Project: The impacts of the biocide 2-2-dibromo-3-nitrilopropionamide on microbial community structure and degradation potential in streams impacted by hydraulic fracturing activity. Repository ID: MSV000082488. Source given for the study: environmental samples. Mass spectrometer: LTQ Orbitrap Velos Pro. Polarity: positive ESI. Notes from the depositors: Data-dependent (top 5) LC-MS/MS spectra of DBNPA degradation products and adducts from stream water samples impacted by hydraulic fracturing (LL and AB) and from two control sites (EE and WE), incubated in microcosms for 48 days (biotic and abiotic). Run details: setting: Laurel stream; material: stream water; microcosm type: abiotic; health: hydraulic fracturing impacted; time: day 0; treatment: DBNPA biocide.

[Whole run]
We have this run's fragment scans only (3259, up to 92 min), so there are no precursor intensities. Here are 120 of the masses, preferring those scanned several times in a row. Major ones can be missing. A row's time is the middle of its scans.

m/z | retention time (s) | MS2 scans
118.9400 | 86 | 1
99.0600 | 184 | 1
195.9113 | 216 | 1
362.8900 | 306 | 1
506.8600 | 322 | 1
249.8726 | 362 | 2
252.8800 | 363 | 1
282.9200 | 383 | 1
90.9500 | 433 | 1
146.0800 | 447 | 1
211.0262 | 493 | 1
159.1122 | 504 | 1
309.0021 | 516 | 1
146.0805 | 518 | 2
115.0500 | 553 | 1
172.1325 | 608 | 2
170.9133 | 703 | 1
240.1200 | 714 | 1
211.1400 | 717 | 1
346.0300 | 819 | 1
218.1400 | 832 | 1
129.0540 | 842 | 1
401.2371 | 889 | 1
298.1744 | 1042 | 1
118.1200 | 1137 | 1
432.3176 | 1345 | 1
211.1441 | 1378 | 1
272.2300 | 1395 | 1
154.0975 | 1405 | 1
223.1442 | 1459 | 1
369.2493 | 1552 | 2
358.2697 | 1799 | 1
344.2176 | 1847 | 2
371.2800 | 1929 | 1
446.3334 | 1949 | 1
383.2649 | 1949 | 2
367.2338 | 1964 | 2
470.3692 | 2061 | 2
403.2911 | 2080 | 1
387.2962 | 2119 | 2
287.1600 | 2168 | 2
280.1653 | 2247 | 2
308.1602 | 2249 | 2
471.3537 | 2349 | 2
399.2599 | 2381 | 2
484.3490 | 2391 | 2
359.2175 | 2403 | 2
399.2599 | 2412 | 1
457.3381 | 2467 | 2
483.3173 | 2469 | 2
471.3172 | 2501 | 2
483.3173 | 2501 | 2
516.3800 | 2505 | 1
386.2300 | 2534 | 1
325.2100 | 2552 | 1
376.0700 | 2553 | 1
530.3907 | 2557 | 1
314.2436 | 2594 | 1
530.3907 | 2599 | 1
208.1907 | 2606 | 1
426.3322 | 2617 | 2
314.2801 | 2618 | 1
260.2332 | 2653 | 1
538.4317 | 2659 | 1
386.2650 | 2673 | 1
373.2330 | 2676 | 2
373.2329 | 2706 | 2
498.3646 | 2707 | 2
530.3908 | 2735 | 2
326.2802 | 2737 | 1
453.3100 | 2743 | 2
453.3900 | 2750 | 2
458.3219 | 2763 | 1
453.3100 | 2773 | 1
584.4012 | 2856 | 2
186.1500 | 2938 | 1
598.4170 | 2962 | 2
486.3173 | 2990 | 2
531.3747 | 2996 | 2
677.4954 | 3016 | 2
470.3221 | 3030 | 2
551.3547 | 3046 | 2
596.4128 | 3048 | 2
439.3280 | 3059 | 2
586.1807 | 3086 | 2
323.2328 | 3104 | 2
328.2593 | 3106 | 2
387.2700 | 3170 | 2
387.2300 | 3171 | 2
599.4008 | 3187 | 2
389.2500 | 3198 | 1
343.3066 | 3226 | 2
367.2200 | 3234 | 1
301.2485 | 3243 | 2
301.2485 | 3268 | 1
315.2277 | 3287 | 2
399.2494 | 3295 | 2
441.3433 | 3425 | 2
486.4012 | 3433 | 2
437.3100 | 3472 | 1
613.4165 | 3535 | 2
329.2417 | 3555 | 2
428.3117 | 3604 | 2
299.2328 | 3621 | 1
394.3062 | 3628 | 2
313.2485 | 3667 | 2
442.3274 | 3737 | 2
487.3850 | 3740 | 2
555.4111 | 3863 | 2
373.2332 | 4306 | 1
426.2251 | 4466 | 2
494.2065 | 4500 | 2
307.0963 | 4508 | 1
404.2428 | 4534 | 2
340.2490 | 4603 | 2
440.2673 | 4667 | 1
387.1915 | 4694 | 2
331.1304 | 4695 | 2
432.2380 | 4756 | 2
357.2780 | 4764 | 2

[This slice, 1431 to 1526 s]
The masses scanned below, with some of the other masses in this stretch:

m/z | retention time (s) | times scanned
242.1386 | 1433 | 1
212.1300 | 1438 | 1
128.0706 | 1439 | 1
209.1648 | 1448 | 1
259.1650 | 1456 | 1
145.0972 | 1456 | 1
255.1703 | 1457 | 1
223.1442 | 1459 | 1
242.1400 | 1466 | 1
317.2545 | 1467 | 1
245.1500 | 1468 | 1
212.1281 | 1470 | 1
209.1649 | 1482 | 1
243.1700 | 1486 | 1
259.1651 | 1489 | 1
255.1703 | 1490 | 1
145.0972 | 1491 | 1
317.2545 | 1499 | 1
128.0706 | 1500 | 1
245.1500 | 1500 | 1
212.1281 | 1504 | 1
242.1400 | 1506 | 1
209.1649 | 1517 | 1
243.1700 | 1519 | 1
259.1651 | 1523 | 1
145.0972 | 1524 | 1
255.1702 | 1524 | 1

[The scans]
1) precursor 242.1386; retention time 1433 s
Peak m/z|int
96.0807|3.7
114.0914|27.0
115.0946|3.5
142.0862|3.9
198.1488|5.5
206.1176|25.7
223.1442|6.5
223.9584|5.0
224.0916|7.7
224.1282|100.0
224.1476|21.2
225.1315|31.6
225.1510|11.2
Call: Ion C12H20NO4+, likely [M+H]+ of C12H19NO4; structure open. Estimated probability 0.86.
Fragment ions: m/z 114.0914 C6H12NO+; m/z 198.1488 C11H20NO2+; m/z 206.1176 C12H16NO2+; m/z 224.1282 C12H18NO3+

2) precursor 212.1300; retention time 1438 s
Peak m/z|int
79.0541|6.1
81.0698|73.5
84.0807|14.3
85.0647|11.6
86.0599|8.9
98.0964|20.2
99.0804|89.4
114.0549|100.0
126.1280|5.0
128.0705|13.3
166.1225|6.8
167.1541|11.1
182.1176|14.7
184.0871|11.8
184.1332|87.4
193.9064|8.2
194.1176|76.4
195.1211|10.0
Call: Fragments with one fitting formula: 126.1280 C8H16N+, 114.0549 C5H8NO2+, 98.0964 C6H12N+, 86.0599 C4H8NO+, 84.0807 C5H10N+, 81.0698 C6H9+. Formula: undetermined. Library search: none.

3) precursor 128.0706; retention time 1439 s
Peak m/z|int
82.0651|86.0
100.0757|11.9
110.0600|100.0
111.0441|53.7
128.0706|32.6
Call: Ion formula C6H10NO2+; adduct and structure open. Estimated probability 1.00.
Fragment ions: m/z 82.0651 C5H8N+; m/z 100.0757 C5H10NO+; m/z 110.0600 C6H8NO+; m/z 111.0441 C6H7O2+; m/z 128.0706 C6H10NO2+ precursor

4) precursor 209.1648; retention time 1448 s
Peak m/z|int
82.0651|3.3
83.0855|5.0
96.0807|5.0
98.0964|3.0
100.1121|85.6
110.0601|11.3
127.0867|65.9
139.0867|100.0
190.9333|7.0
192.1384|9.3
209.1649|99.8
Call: Ion C12H21N2O+, likely [M+H]+ of C12H20N2O; structure open. Estimated probability 0.92.
Fragment ions: m/z 83.0855 C6H11+; m/z 96.0807 C6H10N+; m/z 100.1121 C6H14N+; m/z 110.0601 C6H8NO+; m/z 127.0867 C6H11N2O+; m/z 139.0867 C7H11N2O+; m/z 192.1384 C12H18NO+; m/z 209.1649 C12H21N2O+ precursor

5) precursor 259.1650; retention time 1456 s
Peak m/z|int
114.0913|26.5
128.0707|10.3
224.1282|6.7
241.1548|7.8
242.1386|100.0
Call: Ion C12H23N2O4+, likely [M+H]+ of C12H22N2O4; structure open. Estimated probability 0.93.
Candidates for C12H22N2O4 [M+H]+, with the chance of each: NC(=O)CCCCC(=O)NCCCCCC(=O)O (in silico) (12%); not listed (88%)
Fragment ions: m/z 114.0913 C6H12NO+; m/z 128.0707 C6H10NO2+; m/z 224.1282 C12H18NO3+; m/z 241.1548 C12H21N2O3+; m/z 242.1386 C12H20NO4+

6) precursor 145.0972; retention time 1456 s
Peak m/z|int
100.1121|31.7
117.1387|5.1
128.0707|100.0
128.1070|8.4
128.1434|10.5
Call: [M+H]+ of C6H12N2O2; best candidate, uncertain: Adipamide, NC(=O)CCCCC(N)=O. Estimated probability 0.66.
Candidates for C6H12N2O2 [M+H]+, with the chance of each: Adipamide, NC(=O)CCCCC(N)=O (66%); not listed (34%)
Fragment ions: m/z 128.0707 C6H10NO2+

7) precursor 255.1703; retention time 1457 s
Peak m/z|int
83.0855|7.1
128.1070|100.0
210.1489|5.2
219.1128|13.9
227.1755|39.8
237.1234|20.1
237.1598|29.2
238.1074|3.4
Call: Ion formula C13H23N2O3+; adduct and structure open. Estimated probability 0.99.
Fragment ions: m/z 83.0855 C6H11+; m/z 128.1070 C7H14NO+; m/z 210.1489 C12H20NO2+; m/z 227.1755 C12H23N2O2+; m/z 237.1598 C13H21N2O2+

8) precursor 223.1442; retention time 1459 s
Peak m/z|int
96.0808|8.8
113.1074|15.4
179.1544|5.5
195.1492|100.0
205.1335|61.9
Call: Ion formula C12H19N2O2+; adduct and structure open. Estimated probability 0.98.
Fragment ions: m/z 96.0808 C6H10N+; m/z 113.1074 C6H13N2+; m/z 179.1544 C11H19N2+; m/z 195.1492 C11H19N2O+; m/z 205.1335 C12H17N2O+

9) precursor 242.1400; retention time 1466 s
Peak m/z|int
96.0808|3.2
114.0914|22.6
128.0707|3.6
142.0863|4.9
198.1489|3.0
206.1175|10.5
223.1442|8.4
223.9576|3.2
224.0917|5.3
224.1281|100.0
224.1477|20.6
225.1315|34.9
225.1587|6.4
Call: Ion C12H20NO4+, likely [M+H]+ of C12H19NO4; structure open. Estimated probability 0.87.
Fragment ions: m/z 114.0914 C6H12NO+; m/z 142.0863 C7H12NO2+; m/z 206.1175 C12H16NO2+; m/z 224.1281 C12H18NO3+

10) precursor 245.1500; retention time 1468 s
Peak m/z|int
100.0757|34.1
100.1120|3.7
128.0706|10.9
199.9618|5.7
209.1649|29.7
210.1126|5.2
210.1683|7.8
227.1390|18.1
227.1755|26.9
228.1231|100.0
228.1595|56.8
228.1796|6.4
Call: Best ion formula, uncertain: C11H21N2O4+. Estimated probability 0.80.
Fragment ions: m/z 100.0757 C5H10NO+; m/z 128.0706 C6H10NO2+; m/z 210.1126 C11H16NO3+; m/z 227.1390 C11H19N2O3+; m/z 228.1231 C11H18NO4+

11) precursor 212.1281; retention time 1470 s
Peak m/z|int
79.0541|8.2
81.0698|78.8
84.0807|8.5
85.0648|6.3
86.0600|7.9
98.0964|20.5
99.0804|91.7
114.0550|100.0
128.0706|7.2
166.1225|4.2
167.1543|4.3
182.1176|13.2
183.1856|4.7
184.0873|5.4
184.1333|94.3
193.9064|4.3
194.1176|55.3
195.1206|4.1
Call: Ion formula C11H18NO3+; adduct and structure open. Estimated probability 1.00.
Fragment ions: m/z 79.0541 C6H7+; m/z 81.0698 C6H9+; m/z 84.0807 C5H10N+; m/z 85.0648 C5H9O+; m/z 86.0600 C4H8NO+; m/z 98.0964 C6H12N+; m/z 99.0804 C6H11O+; m/z 114.0550 C5H8NO2+; m/z 128.0706 C6H10NO2+; m/z 166.1225 C10H16NO+; m/z 182.1176 C10H16NO2+; m/z 184.1333 C10H18NO2+; m/z 194.1176 C11H16NO2+

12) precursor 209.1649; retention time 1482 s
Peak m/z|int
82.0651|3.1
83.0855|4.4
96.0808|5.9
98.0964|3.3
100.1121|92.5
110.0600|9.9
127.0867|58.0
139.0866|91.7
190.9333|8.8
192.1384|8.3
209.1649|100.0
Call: Ion C12H21N2O+, likely [M+H]+ of C12H20N2O; structure open. Estimated probability 0.92.
Fragment ions: m/z 83.0855 C6H11+; m/z 96.0808 C6H10N+; m/z 100.1121 C6H14N+; m/z 110.0600 C6H8NO+; m/z 127.0867 C6H11N2O+; m/z 139.0866 C7H11N2O+; m/z 192.1384 C12H18NO+; m/z 209.1649 C12H21N2O+ precursor

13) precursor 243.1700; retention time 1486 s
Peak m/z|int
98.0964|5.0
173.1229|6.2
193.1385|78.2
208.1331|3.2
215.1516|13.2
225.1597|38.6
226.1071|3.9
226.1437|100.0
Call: Ion C12H23N2O3+, likely [M+H]+ of C12H22N2O3; structure open. Estimated probability 0.85.
Candidates for C12H22N2O3 [M+H]+, with the chance of each: NCCCCCCNC(=O)CC=CCC(=O)O (in silico) (13%); not listed (87%)
Fragment ions: m/z 98.0964 C6H12N+; m/z 225.1597 C12H21N2O2+; m/z 226.1437 C12H20NO3+

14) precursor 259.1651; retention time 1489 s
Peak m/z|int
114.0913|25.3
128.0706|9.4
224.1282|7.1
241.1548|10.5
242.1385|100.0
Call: Ion C12H23N2O4+, likely [M+H]+ of C12H22N2O4; structure open. Estimated probability 0.93.
Candidates for C12H22N2O4 [M+H]+, with the chance of each: NC(=O)CCCCC(=O)NCCCCCC(=O)O (in silico) (12%); not listed (88%)
Fragment ions: m/z 114.0913 C6H12NO+; m/z 128.0706 C6H10NO2+; m/z 224.1282 C12H18NO3+; m/z 241.1548 C12H21N2O3+; m/z 242.1385 C12H20NO4+

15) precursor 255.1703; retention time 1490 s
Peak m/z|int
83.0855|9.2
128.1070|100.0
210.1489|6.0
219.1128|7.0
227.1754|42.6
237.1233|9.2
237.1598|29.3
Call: Ion formula C13H23N2O3+; adduct and structure open. Estimated probability 0.99.
Fragment ions: m/z 83.0855 C6H11+; m/z 128.1070 C7H14NO+; m/z 210.1489 C12H20NO2+; m/z 227.1754 C12H23N2O2+; m/z 237.1598 C13H21N2O2+

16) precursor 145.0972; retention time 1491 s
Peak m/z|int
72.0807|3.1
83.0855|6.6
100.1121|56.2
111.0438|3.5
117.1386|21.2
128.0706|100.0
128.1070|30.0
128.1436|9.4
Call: [M+H]+ of C6H12N2O2; best candidate, uncertain: Adipamide, NC(=O)CCCCC(N)=O. Much of the strong signal is not assigned to this ion.

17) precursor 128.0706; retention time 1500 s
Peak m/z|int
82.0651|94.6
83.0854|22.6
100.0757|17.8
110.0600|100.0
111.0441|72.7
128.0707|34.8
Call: Ion formula C6H10NO2+; adduct and structure open. Estimated probability 1.00.
Fragment ions: m/z 82.0651 C5H8N+; m/z 100.0757 C5H10NO+; m/z 110.0600 C6H8NO+; m/z 111.0441 C6H7O2+; m/z 128.0707 C6H10NO2+ precursor

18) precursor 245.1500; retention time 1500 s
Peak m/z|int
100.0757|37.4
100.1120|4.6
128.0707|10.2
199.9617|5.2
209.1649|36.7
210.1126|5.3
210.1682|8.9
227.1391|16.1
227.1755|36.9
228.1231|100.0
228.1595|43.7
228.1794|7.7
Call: Best ion formula, uncertain: C11H21N2O4+. Estimated probability 0.80.
Fragment ions: m/z 100.0757 C5H10NO+; m/z 100.1120 C6H14N+; m/z 128.0707 C6H10NO2+; m/z 210.1126 C11H16NO3+; m/z 227.1391 C11H19N2O3+; m/z 228.1231 C11H18NO4+

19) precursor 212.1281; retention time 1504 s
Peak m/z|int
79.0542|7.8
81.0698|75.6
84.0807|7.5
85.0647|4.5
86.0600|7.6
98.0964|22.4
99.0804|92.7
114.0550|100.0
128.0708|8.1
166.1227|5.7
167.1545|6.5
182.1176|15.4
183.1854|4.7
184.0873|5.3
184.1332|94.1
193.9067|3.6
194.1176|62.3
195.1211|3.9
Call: Ion formula C11H18NO3+; adduct and structure open. Estimated probability 1.00.
Fragment ions: m/z 79.0542 C6H7+; m/z 81.0698 C6H9+; m/z 84.0807 C5H10N+; m/z 85.0647 C5H9O+; m/z 86.0600 C4H8NO+; m/z 98.0964 C6H12N+; m/z 99.0804 C6H11O+; m/z 114.0550 C5H8NO2+; m/z 128.0708 C6H10NO2+; m/z 166.1227 C10H16NO+; m/z 182.1176 C10H16NO2+; m/z 184.1332 C10H18NO2+; m/z 194.1176 C11H16NO2+

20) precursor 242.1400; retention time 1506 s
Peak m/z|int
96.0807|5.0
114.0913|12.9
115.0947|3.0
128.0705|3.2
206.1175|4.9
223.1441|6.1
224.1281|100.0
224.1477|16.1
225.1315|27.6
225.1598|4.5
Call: Ion C12H20NO4+, likely [M+H]+ of C12H19NO4; structure open. Estimated probability 0.87.
Fragment ions: m/z 96.0807 C6H10N+; m/z 114.0913 C6H12NO+; m/z 206.1175 C12H16NO2+; m/z 224.1281 C12H18NO3+

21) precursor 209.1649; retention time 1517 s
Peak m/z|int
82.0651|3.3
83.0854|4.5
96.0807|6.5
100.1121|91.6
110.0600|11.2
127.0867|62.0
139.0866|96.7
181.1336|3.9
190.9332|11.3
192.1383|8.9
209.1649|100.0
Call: Ion C12H21N2O+, likely [M+H]+ of C12H20N2O; structure open. Estimated probability 0.92.
Fragment ions: m/z 83.0854 C6H11+; m/z 96.0807 C6H10N+; m/z 100.1121 C6H14N+; m/z 110.0600 C6H8NO+; m/z 127.0867 C6H11N2O+; m/z 139.0866 C7H11N2O+; m/z 181.1336 C10H17N2O+; m/z 192.1383 C12H18NO+; m/z 209.1649 C12H21N2O+ precursor

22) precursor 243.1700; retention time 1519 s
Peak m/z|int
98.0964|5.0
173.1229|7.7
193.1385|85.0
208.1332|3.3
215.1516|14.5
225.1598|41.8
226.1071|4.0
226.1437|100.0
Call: Ion C12H23N2O3+, likely [M+H]+ of C12H22N2O3; structure open. Estimated probability 0.85.
Candidates for C12H22N2O3 [M+H]+, with the chance of each: NCCCCCCNC(=O)CC=CCC(=O)O (in silico) (13%); not listed (87%)
Fragment ions: m/z 98.0964 C6H12N+; m/z 225.1598 C12H21N2O2+; m/z 226.1437 C12H20NO3+

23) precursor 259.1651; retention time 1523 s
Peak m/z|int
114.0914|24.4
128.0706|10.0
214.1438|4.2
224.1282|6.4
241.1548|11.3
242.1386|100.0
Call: Ion C12H23N2O4+, likely [M+H]+ of C12H22N2O4; structure open. Estimated probability 0.93.
Candidates for C12H22N2O4 [M+H]+, with the chance of each: NC(=O)CCCCC(=O)NCCCCCC(=O)O (in silico) (12%); not listed (88%)
Fragment ions: m/z 114.0914 C6H12NO+; m/z 128.0706 C6H10NO2+; m/z 214.1438 C11H20NO3+; m/z 224.1282 C12H18NO3+; m/z 241.1548 C12H21N2O3+; m/z 242.1386 C12H20NO4+

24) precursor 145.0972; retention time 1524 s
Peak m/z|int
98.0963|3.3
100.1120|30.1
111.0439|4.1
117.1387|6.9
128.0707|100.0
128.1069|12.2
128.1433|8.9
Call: [M+H]+ of C6H12N2O2; best candidate, uncertain: Adipamide, NC(=O)CCCCC(N)=O. Estimated probability 0.65.
Candidates for C6H12N2O2 [M+H]+, with the chance of each: Adipamide, NC(=O)CCCCC(N)=O (65%); not listed (35%)
Fragment ions: m/z 128.0707 C6H10NO2+

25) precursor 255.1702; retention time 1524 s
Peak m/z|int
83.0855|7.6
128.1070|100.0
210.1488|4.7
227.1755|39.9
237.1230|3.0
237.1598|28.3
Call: Ion formula C13H23N2O3+; adduct and structure open. Estimated probability 0.99.
Fragment ions: m/z 83.0855 C6H11+; m/z 128.1070 C7H14NO+; m/z 210.1488 C12H20NO2+; m/z 227.1755 C12H23N2O2+; m/z 237.1598 C13H21N2O2+

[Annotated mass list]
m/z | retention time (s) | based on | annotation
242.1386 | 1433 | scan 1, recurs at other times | probably C12H19NO4 [M+H]+ (perhaps background, or a peak's tail)
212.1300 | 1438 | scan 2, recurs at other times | no label (perhaps background, or a peak's tail)
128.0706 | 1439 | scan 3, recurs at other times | C6H10NO2+ (perhaps background, or a peak's tail)
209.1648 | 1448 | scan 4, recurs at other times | probably C12H20N2O [M+H]+ (perhaps background, or a peak's tail)
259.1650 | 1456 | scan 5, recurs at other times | probably C12H22N2O4 [M+H]+ (perhaps background, or a peak's tail)
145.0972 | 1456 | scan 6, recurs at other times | tentatively Adipamide, C6H12N2O2 [M+H]+ (perhaps background, or a peak's tail)
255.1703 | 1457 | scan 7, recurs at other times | C13H23N2O3+ (perhaps background, or a peak's tail)
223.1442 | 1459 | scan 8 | C12H19N2O2+
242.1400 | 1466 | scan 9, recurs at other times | probably C12H19NO4 [M+H]+ (perhaps background, or a peak's tail)
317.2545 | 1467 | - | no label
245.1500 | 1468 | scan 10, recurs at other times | tentatively C11H21N2O4+ (perhaps background, or a peak's tail)
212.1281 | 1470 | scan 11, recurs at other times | C11H18NO3+ (perhaps background, or a peak's tail)
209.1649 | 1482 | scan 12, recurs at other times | probably C12H20N2O [M+H]+ (perhaps background, or a peak's tail)
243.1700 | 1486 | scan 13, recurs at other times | probably C12H22N2O3 [M+H]+ (perhaps background, or a peak's tail)
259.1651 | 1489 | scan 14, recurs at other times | probably C12H22N2O4 [M+H]+ (perhaps background, or a peak's tail)
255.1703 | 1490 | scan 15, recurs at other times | C13H23N2O3+ (perhaps background, or a peak's tail)
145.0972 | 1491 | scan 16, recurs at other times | tentatively Adipamide, C6H12N2O2 [M+H]+ (the spectrum may be mixed) (perhaps background, or a peak's tail)
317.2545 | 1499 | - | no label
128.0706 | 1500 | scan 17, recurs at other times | C6H10NO2+ (perhaps background, or a peak's tail)
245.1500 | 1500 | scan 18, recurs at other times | tentatively C11H21N2O4+ (perhaps background, or a peak's tail)
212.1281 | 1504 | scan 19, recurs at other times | C11H18NO3+ (perhaps background, or a peak's tail)
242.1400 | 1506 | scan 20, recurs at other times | probably C12H19NO4 [M+H]+ (perhaps background, or a peak's tail)
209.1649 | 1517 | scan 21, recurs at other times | probably C12H20N2O [M+H]+ (perhaps background, or a peak's tail)
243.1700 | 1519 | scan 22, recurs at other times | probably C12H22N2O3 [M+H]+ (perhaps background, or a peak's tail)
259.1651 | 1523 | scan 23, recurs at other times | probably C12H22N2O4 [M+H]+ (perhaps background, or a peak's tail)
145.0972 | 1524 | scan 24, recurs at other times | tentatively Adipamide, C6H12N2O2 [M+H]+ (perhaps background, or a peak's tail)
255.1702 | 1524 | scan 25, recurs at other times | C13H23N2O3+ (perhaps background, or a peak's tail)